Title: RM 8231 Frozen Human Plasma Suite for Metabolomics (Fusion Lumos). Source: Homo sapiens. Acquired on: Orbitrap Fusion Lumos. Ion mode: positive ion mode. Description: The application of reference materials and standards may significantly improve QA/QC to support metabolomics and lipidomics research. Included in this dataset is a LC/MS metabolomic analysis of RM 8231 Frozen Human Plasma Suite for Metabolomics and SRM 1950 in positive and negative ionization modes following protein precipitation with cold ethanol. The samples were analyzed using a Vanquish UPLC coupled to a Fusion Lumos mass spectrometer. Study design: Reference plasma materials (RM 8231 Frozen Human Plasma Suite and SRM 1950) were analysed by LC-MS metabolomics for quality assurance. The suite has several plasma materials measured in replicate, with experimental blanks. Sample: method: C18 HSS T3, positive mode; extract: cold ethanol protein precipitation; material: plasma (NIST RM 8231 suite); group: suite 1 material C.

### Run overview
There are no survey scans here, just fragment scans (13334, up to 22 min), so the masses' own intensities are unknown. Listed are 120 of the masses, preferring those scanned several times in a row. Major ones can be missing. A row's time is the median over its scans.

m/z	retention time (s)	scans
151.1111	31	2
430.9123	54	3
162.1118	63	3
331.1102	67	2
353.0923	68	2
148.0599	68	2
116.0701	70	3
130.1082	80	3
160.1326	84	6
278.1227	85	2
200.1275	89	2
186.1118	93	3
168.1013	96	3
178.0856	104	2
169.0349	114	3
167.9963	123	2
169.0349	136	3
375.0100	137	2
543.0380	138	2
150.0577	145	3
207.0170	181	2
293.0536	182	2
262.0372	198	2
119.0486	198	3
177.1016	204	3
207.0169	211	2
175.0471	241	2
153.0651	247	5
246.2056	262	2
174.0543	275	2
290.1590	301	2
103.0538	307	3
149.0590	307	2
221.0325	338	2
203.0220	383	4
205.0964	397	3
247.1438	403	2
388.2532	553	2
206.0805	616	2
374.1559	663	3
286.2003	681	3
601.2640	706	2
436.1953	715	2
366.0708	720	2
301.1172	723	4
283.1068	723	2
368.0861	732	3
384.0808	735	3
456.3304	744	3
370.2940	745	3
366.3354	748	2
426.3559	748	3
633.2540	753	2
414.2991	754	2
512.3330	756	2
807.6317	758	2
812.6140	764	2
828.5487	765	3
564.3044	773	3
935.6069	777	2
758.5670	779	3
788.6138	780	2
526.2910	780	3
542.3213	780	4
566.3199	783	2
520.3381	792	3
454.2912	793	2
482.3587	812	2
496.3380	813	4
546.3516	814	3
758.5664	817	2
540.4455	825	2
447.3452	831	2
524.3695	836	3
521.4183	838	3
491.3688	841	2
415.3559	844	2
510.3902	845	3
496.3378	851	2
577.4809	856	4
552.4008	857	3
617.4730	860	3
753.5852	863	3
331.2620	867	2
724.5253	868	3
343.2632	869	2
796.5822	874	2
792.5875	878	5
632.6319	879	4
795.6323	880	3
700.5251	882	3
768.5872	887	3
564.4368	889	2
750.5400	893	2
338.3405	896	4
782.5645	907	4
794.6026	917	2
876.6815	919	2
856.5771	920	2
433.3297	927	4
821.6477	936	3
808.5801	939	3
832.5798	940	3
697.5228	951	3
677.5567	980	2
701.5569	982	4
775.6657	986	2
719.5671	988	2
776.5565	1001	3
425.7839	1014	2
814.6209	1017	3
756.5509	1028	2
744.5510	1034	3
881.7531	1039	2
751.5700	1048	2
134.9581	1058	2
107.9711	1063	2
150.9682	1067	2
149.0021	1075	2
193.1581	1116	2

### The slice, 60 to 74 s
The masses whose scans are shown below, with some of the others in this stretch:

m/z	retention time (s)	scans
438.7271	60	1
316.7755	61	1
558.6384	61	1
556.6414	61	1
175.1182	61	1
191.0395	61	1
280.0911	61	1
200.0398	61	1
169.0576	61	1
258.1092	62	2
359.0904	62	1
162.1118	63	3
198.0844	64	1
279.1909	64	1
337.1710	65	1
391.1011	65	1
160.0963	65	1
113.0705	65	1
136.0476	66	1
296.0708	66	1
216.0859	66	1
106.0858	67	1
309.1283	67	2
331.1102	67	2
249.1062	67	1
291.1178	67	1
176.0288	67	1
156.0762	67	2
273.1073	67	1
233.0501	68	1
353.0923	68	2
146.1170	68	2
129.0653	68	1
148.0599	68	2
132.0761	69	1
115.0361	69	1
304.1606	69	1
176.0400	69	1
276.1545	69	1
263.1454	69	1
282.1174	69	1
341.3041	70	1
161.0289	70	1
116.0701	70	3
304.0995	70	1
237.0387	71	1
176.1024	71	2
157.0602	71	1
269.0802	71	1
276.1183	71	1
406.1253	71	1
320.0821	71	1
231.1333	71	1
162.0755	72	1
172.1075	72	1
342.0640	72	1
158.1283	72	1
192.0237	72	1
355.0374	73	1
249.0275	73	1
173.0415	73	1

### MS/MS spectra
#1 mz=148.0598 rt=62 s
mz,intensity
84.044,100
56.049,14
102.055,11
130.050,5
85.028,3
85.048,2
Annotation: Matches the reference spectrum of glutamic acid. Formula C5H9NO4, ion [M+H]+, structure OC(=O)CCC(N)C(=O)O. Regioisomers cannot be ruled out by MS2. (Carboxylic acids and derivatives).
Peaks:
- 130.050: C5H8NO3+
- 102.055: C4H8NO2+
- 85.028: C4H5O2+
- 84.044: C4H6NO+
- 56.049: C3H6N+

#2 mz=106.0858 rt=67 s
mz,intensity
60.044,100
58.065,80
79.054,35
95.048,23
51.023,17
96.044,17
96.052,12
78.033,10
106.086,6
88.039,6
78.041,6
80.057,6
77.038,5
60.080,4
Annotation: Likely formula C4H11NO2 ([M+H]+, ion C4H12NO2+).
Peaks:
- 106.086: C4H12NO2+ (precursor)
- 60.080: C3H10N+
- 60.044: C2H6NO+
- 58.065: C3H8N+

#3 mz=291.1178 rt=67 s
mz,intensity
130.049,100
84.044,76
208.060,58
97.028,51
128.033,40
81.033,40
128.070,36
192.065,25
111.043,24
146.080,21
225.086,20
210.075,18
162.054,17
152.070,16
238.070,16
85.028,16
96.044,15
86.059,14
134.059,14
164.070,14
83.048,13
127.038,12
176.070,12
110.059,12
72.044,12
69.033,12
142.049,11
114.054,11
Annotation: Likely formula C11H18N2O7 ([M+H]+, ion C11H19N2O7+). Class: Carboxylic acids and derivatives.
Peaks:
- 238.070: C11H12NO5+
- 225.086: C10H13N2O4+
- 210.075: C10H12NO4+
- 208.060: C10H10NO4+
- 192.065: C10H10NO3+
- 176.070: C10H10NO2+
- 164.070: C9H10NO2+
- 162.054: C9H8NO2+
- 152.070: C8H10NO2+
- 146.080: C6H12NO3+
- 142.049: C6H8NO3+
- 134.059: C8H8NO+
- 130.049: C5H8NO3+
- 128.070: C6H10NO2+
- 128.033: C5H6NO3+
- 127.038: C6H7O3+
- 114.054: C5H8NO2+
- 111.043: C6H7O2+
- 110.059: C6H8NO+
- 97.028: C5H5O2+
- 96.044: C5H6NO+
- 86.059: C4H8NO+
- 85.028: C4H5O2+
- 84.044: C4H6NO+
- 83.048: C5H7O+
- 81.033: C5H5O+
- 72.044: C3H6NO+
- 69.033: C4H5O+
Possible structures (probability):
- Chrysopine, NC(=O)CCC1NCC2(OCC(O)C(O)C2O)OC1=O as [M+H]+, p=0.23
- NC(=O)CCC(NCC(=O)C(O)C(O)C(O)CO)C(=O)O as [M+H-H2O]+, p=0.22
- something else, p=0.55

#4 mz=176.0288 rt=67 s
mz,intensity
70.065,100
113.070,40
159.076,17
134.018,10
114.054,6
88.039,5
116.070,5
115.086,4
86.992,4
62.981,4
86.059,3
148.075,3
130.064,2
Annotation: No confident formula. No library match.

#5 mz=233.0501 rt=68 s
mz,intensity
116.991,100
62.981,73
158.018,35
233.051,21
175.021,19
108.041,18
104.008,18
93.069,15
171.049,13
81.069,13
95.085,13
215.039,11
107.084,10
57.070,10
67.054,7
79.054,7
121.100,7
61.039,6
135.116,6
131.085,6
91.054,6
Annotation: Mass differences fit H2O to 215.039, C2H5NO2 to 158.018, C5H7NO3 to 104.008. No confident formula. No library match.

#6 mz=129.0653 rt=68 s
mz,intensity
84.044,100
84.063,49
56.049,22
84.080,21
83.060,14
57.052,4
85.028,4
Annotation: Composition C5H9N2O2+; not identified further. Class: Carboxylic acids and derivatives.
Peaks:
- 84.044: C4H6NO+
- 83.060: C4H7N2+
- 56.049: C3H6N+

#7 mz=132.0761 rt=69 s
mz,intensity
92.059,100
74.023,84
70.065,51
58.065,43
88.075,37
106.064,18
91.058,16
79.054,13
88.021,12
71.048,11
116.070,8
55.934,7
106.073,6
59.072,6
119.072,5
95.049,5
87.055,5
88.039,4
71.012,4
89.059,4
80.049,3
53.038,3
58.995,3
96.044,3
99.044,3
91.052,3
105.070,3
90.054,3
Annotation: Composition C4H10N3O2+; not identified further. This scan alone may not settle the call.

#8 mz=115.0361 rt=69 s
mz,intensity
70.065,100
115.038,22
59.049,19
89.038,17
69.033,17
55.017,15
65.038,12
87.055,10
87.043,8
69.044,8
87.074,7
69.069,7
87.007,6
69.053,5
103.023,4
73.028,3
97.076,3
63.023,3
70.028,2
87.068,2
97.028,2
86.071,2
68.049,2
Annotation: By mass alone: 69.044 C3H5N2+, 59.049 C3H7O+. No confident formula. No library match.

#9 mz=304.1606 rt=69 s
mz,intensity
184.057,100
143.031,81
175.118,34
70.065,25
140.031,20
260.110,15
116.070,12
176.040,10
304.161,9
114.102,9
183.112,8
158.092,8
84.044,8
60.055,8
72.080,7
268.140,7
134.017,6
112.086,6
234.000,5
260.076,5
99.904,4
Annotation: Tentatively gamma-Glutamylarginine, N=C(N)NCCCC(NC(=O)CCC(N)C(=O)O)C(=O)O or a related isomer (C11H21N5O5, [M+H]+). Class: Carboxylic acids and derivatives. This scan alone may not settle the call.
Peaks:
- 304.161: C11H22N5O5+ (precursor)
- 260.110: C9H16N4O5+•
- 184.057: C6H8N4O3+•
- 183.112: C9H15N2O2+
- 175.118: C6H15N4O2+
- 158.092: C6H12N3O2+
- 143.031: C4H5N3O3+•
- 116.070: C5H10NO2+
- 114.102: C5H12N3+
- 112.086: C5H10N3+
- 84.044: C4H6NO+
- 72.080: C4H10N+
- 70.065: C4H8N+
Possible structures for C11H21N5O5 [M+H]+ (probability):
- gamma-Glutamylarginine, N=C(N)NCCCC(NC(=O)CCC(N)C(=O)O)C(=O)O, p=0.41
- something else, p=0.59

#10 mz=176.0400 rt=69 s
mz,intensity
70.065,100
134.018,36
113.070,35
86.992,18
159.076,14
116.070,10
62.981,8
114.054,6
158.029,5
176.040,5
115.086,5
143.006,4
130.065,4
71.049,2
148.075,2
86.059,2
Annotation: No confident formula. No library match.

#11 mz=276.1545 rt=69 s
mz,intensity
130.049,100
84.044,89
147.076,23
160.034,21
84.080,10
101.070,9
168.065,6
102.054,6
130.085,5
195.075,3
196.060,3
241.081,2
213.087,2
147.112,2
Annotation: Ion formula probably C11H22N3O5+. Class: Carboxylic acids and derivatives.
Peaks:
- 168.065: C8H10NO3+
- 160.034: C4H6N3O4+
- 147.076: C5H11N2O3+
- 130.085: C6H12NO2+
- 130.049: C5H8NO3+
- 102.054: C4H8NO2+
- 101.070: C4H9N2O+
- 84.080: C5H10N+
- 84.044: C4H6NO+

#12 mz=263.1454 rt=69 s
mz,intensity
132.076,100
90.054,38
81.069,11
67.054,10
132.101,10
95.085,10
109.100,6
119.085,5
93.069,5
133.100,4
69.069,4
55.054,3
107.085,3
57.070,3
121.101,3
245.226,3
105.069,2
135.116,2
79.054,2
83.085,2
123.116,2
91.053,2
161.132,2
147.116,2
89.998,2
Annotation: Composition C8H19N6O4+; not identified further.
Peaks:
- 132.076: C4H10N3O2+
- 90.054: C3H8NO2+

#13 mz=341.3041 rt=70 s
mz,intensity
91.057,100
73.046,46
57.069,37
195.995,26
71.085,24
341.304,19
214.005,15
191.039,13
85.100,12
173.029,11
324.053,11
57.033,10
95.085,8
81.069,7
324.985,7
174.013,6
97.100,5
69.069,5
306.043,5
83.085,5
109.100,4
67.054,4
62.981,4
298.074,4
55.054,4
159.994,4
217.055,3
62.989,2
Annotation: Ion formula probably C21H41O3+. Some main peaks are unassigned, so the spectrum may be mixed.

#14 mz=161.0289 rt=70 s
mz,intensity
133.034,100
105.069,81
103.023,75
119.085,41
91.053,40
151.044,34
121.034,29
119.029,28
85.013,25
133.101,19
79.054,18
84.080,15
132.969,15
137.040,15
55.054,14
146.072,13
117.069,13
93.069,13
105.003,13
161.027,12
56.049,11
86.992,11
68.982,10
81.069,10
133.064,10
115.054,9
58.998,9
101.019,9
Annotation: Mass differences fit CO to 133.034. By mass alone: 115.054 C9H7+. No confident formula. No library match.

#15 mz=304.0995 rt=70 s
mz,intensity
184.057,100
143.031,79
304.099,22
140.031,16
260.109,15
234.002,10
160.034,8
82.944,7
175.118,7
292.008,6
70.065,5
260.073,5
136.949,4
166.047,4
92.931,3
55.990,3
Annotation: Likely formula C10H19NO8 ([M+Na]+, ion C10H19NNaO8+).
Peaks:
- 304.099: C10H19NNaO8+ (precursor)
- 260.109: C9H19NNaO6+
- 260.073: C8H15NNaO7+
- 184.057: C6H11NNaO4+
- 143.031: C4H8NaO4+
- 140.031: C4H7NNaO3+
- 70.065: C4H8N+
Possible structures for C10H19NO8 [M+Na]+ (probability):
- CC(O)C(NC(C=O)C(O)C(O)C(O)CO)C(=O)O (in silico), p=0.21
- something else, p=0.79

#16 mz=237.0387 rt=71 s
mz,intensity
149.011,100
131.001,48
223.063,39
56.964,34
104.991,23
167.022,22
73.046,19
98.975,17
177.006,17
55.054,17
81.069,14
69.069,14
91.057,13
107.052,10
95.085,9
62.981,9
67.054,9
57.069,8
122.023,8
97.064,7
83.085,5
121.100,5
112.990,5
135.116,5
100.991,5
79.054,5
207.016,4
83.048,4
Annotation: By mass alone: 67.054 C5H7+. No confident formula. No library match.

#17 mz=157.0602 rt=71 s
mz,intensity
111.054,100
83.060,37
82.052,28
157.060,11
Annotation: Likely O=C(O)C(O)Cc1c[nH]cn1 (C6H8N2O3, [M+H]+). Class: Azoles.
Peaks:
- 157.060: C6H9N2O3+ (precursor)
- 111.054: C5H7N2O+
- 83.060: C4H7N2+ (*Cc1c[nH]cn1)
Possible structures for C6H8N2O3 [M+H]+ (probability):
- O=C(O)C(O)Cc1c[nH]cn1, p=0.81
- something else, p=0.19

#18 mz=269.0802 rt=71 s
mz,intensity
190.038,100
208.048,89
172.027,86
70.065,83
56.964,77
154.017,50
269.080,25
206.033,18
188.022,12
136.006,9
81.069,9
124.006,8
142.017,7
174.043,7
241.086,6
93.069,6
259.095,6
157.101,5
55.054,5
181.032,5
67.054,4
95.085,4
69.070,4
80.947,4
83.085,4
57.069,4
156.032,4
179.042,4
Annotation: Likely calcium adduct ion: CaC10H17N2O4+.

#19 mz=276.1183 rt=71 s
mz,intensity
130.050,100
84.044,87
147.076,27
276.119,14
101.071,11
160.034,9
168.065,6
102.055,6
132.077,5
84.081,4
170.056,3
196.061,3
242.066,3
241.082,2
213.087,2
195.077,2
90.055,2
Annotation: Neutral formula C10H17N3O6 ([M+H]+); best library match gamma-Glutamylglutamine, SMILES C(N)(CCC(=O)NC(CCC(N)=O)C(=O)O)C(=O)O. The spectrum does not separate it from Glu-Gln (NC(=O)CCC(NC(=O)C(N)CCC(=O)O)C(=O)O). Belongs to Organic acids and derivatives / Carboxylic acids and derivatives.
Peaks:
- 276.119: C10H18N3O6+ (precursor)
- 147.076: C5H11N2O3+
- 130.050: C5H8NO3+
- 101.071: C4H9N2O+
- 84.044: C4H6NO+

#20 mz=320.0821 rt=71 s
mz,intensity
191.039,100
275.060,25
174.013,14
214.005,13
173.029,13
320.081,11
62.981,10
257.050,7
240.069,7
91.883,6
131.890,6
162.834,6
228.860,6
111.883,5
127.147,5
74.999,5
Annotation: Appears at about the same time as scan 19, and together they fit one molecule, C10H17N3O6, as [M+H]+ there and [M+2Na-H]+ here. From this scan alone: Mass differences fit CH3NO to 275.060, C5H7NO3 to 191.039. No confident formula. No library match.

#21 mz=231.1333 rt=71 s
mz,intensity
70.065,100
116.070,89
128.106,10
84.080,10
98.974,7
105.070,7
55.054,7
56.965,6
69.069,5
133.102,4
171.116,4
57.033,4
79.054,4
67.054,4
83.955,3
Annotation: Composition C10H19N2O4+; not identified further.
Peaks:
- 128.106: C7H14NO+
- 116.070: C5H10NO2+
- 105.070: C8H9+
- 84.080: C5H10N+
- 70.065: C4H8N+
- 69.069: C5H9+
- 57.033: C3H5O+
- 55.054: C4H7+

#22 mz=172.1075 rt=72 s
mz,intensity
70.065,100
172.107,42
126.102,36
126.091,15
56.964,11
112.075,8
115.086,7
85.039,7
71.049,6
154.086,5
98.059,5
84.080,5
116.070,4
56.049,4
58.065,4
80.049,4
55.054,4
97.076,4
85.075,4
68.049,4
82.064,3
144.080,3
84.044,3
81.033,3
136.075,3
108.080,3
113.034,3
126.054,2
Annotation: Composition C7H14N3O2+; not identified further.
Peaks:
- 172.107: C7H14N3O2+ (precursor)
- 126.102: C6H12N3+
- 116.070: C5H10NO2+
- 115.086: C5H11N2O+
- 112.075: C6H10NO+
- 98.059: C5H8NO+
- 85.039: C3H5N2O+
- 84.080: C5H10N+
- 71.049: C4H7O+
- 70.065: C4H8N+
- 58.065: C3H8N+
- 56.049: C3H6N+

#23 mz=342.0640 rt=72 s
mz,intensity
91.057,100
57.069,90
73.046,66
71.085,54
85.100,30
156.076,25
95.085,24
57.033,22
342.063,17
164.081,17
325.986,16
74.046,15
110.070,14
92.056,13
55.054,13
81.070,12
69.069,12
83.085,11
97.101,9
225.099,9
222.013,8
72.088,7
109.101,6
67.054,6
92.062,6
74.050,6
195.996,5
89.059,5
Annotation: By mass alone: 110.070 C5H8N3+, 109.101 C8H13+, 97.101 C7H13+, 95.085 C7H11+, 89.059 C4H9O2+, 85.100 C6H13+, 83.085 C6H11+, 81.070 C6H9+, 71.085 C5H11+, 69.069 C5H9+, 67.054 C5H7+, 57.069 C4H9+, 57.033 C3H5O+, 55.054 C4H7+. No confident formula. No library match.

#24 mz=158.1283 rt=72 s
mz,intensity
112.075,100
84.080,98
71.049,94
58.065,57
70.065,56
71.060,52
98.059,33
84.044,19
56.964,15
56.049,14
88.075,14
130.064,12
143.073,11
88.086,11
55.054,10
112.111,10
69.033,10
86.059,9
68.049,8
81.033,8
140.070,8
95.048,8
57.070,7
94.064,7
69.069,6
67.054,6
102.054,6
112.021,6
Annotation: Composition C7H16N3O+; not identified further. May be an in-source fragment.
Peaks:
- 112.075: C6H10NO+
- 98.059: C5H8NO+
- 94.064: C6H8N+
- 88.086: C3H10N3+
- 88.075: C4H10NO+
- 86.059: C4H8NO+
- 84.080: C5H10N+
- 84.044: C4H6NO+
- 81.033: C5H5O+
- 71.060: C3H7N2+
- 71.049: C4H7O+
- 70.065: C4H8N+
- 69.069: C5H9+
- 69.033: C4H5O+
- 68.049: C4H6N+
- 67.054: C5H7+
- 58.065: C3H8N+
- 57.070: C4H9+
- 56.049: C3H6N+
- 55.054: C4H7+

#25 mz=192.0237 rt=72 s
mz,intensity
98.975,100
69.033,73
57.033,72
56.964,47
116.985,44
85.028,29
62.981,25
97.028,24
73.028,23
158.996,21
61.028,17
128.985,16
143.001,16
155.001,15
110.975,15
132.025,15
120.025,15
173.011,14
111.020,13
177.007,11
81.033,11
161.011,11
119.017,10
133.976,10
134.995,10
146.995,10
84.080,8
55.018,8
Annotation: Elutes with scan 1, and together they fit one molecule, C5H9NO4, as [M+H]+ there and [M+2Na-H]+ here. Going by this scan only: Mass differences fit C5H7NO3 to 62.981. No confident formula. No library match.

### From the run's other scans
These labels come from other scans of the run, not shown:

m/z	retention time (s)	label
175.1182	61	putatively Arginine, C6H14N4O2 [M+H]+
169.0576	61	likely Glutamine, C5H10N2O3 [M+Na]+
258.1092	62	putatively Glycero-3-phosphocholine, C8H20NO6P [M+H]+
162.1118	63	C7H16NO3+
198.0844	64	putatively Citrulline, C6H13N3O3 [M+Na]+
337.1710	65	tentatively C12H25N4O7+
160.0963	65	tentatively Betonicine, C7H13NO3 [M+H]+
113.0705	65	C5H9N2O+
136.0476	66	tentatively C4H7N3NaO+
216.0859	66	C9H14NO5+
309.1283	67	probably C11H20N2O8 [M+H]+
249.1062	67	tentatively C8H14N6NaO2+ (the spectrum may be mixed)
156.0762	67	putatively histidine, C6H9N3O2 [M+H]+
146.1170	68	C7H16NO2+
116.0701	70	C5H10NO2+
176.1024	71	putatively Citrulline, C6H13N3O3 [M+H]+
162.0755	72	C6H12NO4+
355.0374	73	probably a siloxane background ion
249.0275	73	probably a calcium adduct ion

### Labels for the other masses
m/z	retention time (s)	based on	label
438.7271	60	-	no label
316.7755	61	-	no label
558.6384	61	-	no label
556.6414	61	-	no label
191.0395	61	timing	probably [M+2Na-H]+ of the molecule that gives 169.0576 (likely Glutamine)
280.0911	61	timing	probably [M+Na]+ of the molecule that gives 258.1092 (putatively Glycero-3-phosphocholine)
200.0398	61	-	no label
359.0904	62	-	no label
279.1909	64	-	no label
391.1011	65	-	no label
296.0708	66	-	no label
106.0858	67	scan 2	probably C4H11NO2 [M+H]+
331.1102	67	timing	probably [M+Na]+ of the molecule that gives 309.1283 (C11H20N2O8)
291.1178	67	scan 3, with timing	probably [M+H-H2O]+ of the molecule that gives 309.1283 (C11H20N2O8)
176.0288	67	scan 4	no label
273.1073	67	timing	probably [M+H-2H2O]+ of the molecule that gives 309.1283 (C11H20N2O8)
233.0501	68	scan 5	no label
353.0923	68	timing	probably [M+2Na-H]+ of the molecule that gives 309.1283 (C11H20N2O8)
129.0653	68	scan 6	C5H9N2O2+
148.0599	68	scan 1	putatively glutamic acid, C5H9NO4 [M+H]+
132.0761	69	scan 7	probably C4H10N3O2+
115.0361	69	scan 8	no label
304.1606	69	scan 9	tentatively gamma-Glutamylarginine or an isomer, C11H21N5O5 [M+H]+
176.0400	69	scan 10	no label
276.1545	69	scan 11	tentatively C11H22N3O5+
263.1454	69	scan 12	C8H19N6O4+
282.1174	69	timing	probably [M+H]+ of the molecule that gives 304.0995 (C10H19NO8)
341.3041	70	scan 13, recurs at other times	tentatively C21H41O3+ (the spectrum may be mixed) (perhaps background, or a peak's tail)
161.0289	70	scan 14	no label
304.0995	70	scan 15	probably C10H19NO8 [M+Na]+
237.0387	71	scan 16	no label
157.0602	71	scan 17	likely O=C(O)C(O)Cc1c[nH]cn1, C6H8N2O3 [M+H]+
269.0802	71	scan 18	probably a calcium adduct ion
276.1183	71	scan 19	putatively gamma-Glutamylglutamine or an isomer, C10H17N3O6 [M+H]+
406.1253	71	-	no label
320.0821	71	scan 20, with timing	probably [M+2Na-H]+ of the molecule that gives 276.1183 (putatively gamma-Glutamylglutamine or an isomer)
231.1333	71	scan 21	C10H19N2O4+
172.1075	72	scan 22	C7H14N3O2+
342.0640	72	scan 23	no label
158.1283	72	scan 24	C7H16N3O+
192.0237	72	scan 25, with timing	probably [M+2Na-H]+ of the molecule that gives 148.0599 (putatively glutamic acid)
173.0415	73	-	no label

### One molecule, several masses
- At 61 s, 2 masses probably come from one molecule, likely Glutamine (C5H10N2O3): 169.0576 [M+Na]+ and 191.0395 [M+2Na-H]+.
- At 62 s, 2 masses probably come from one molecule, putatively Glycero-3-phosphocholine (C8H20NO6P): 258.1092 [M+H]+ and 280.0911 [M+Na]+.
- At 67 s, 5 masses probably come from one molecule, C11H20N2O8: 309.1283 [M+H]+, 331.1102 [M+Na]+, 291.1178 [M+H-H2O]+, 273.1073 [M+H-2H2O]+ and 353.0923 [M+2Na-H]+.
- At 68 s, 2 masses probably come from one molecule, putatively glutamic acid (C5H9NO4): 148.0599 [M+H]+ and 192.0237 [M+2Na-H]+.
- At 70 s, 2 masses probably come from one molecule, C10H19NO8: 304.0995 [M+Na]+ and 282.1174 [M+H]+.
- At 71 s, 2 masses probably come from one molecule, putatively gamma-Glutamylglutamine or an isomer (C10H17N3O6): 276.1183 [M+H]+ and 320.0821 [M+2Na-H]+.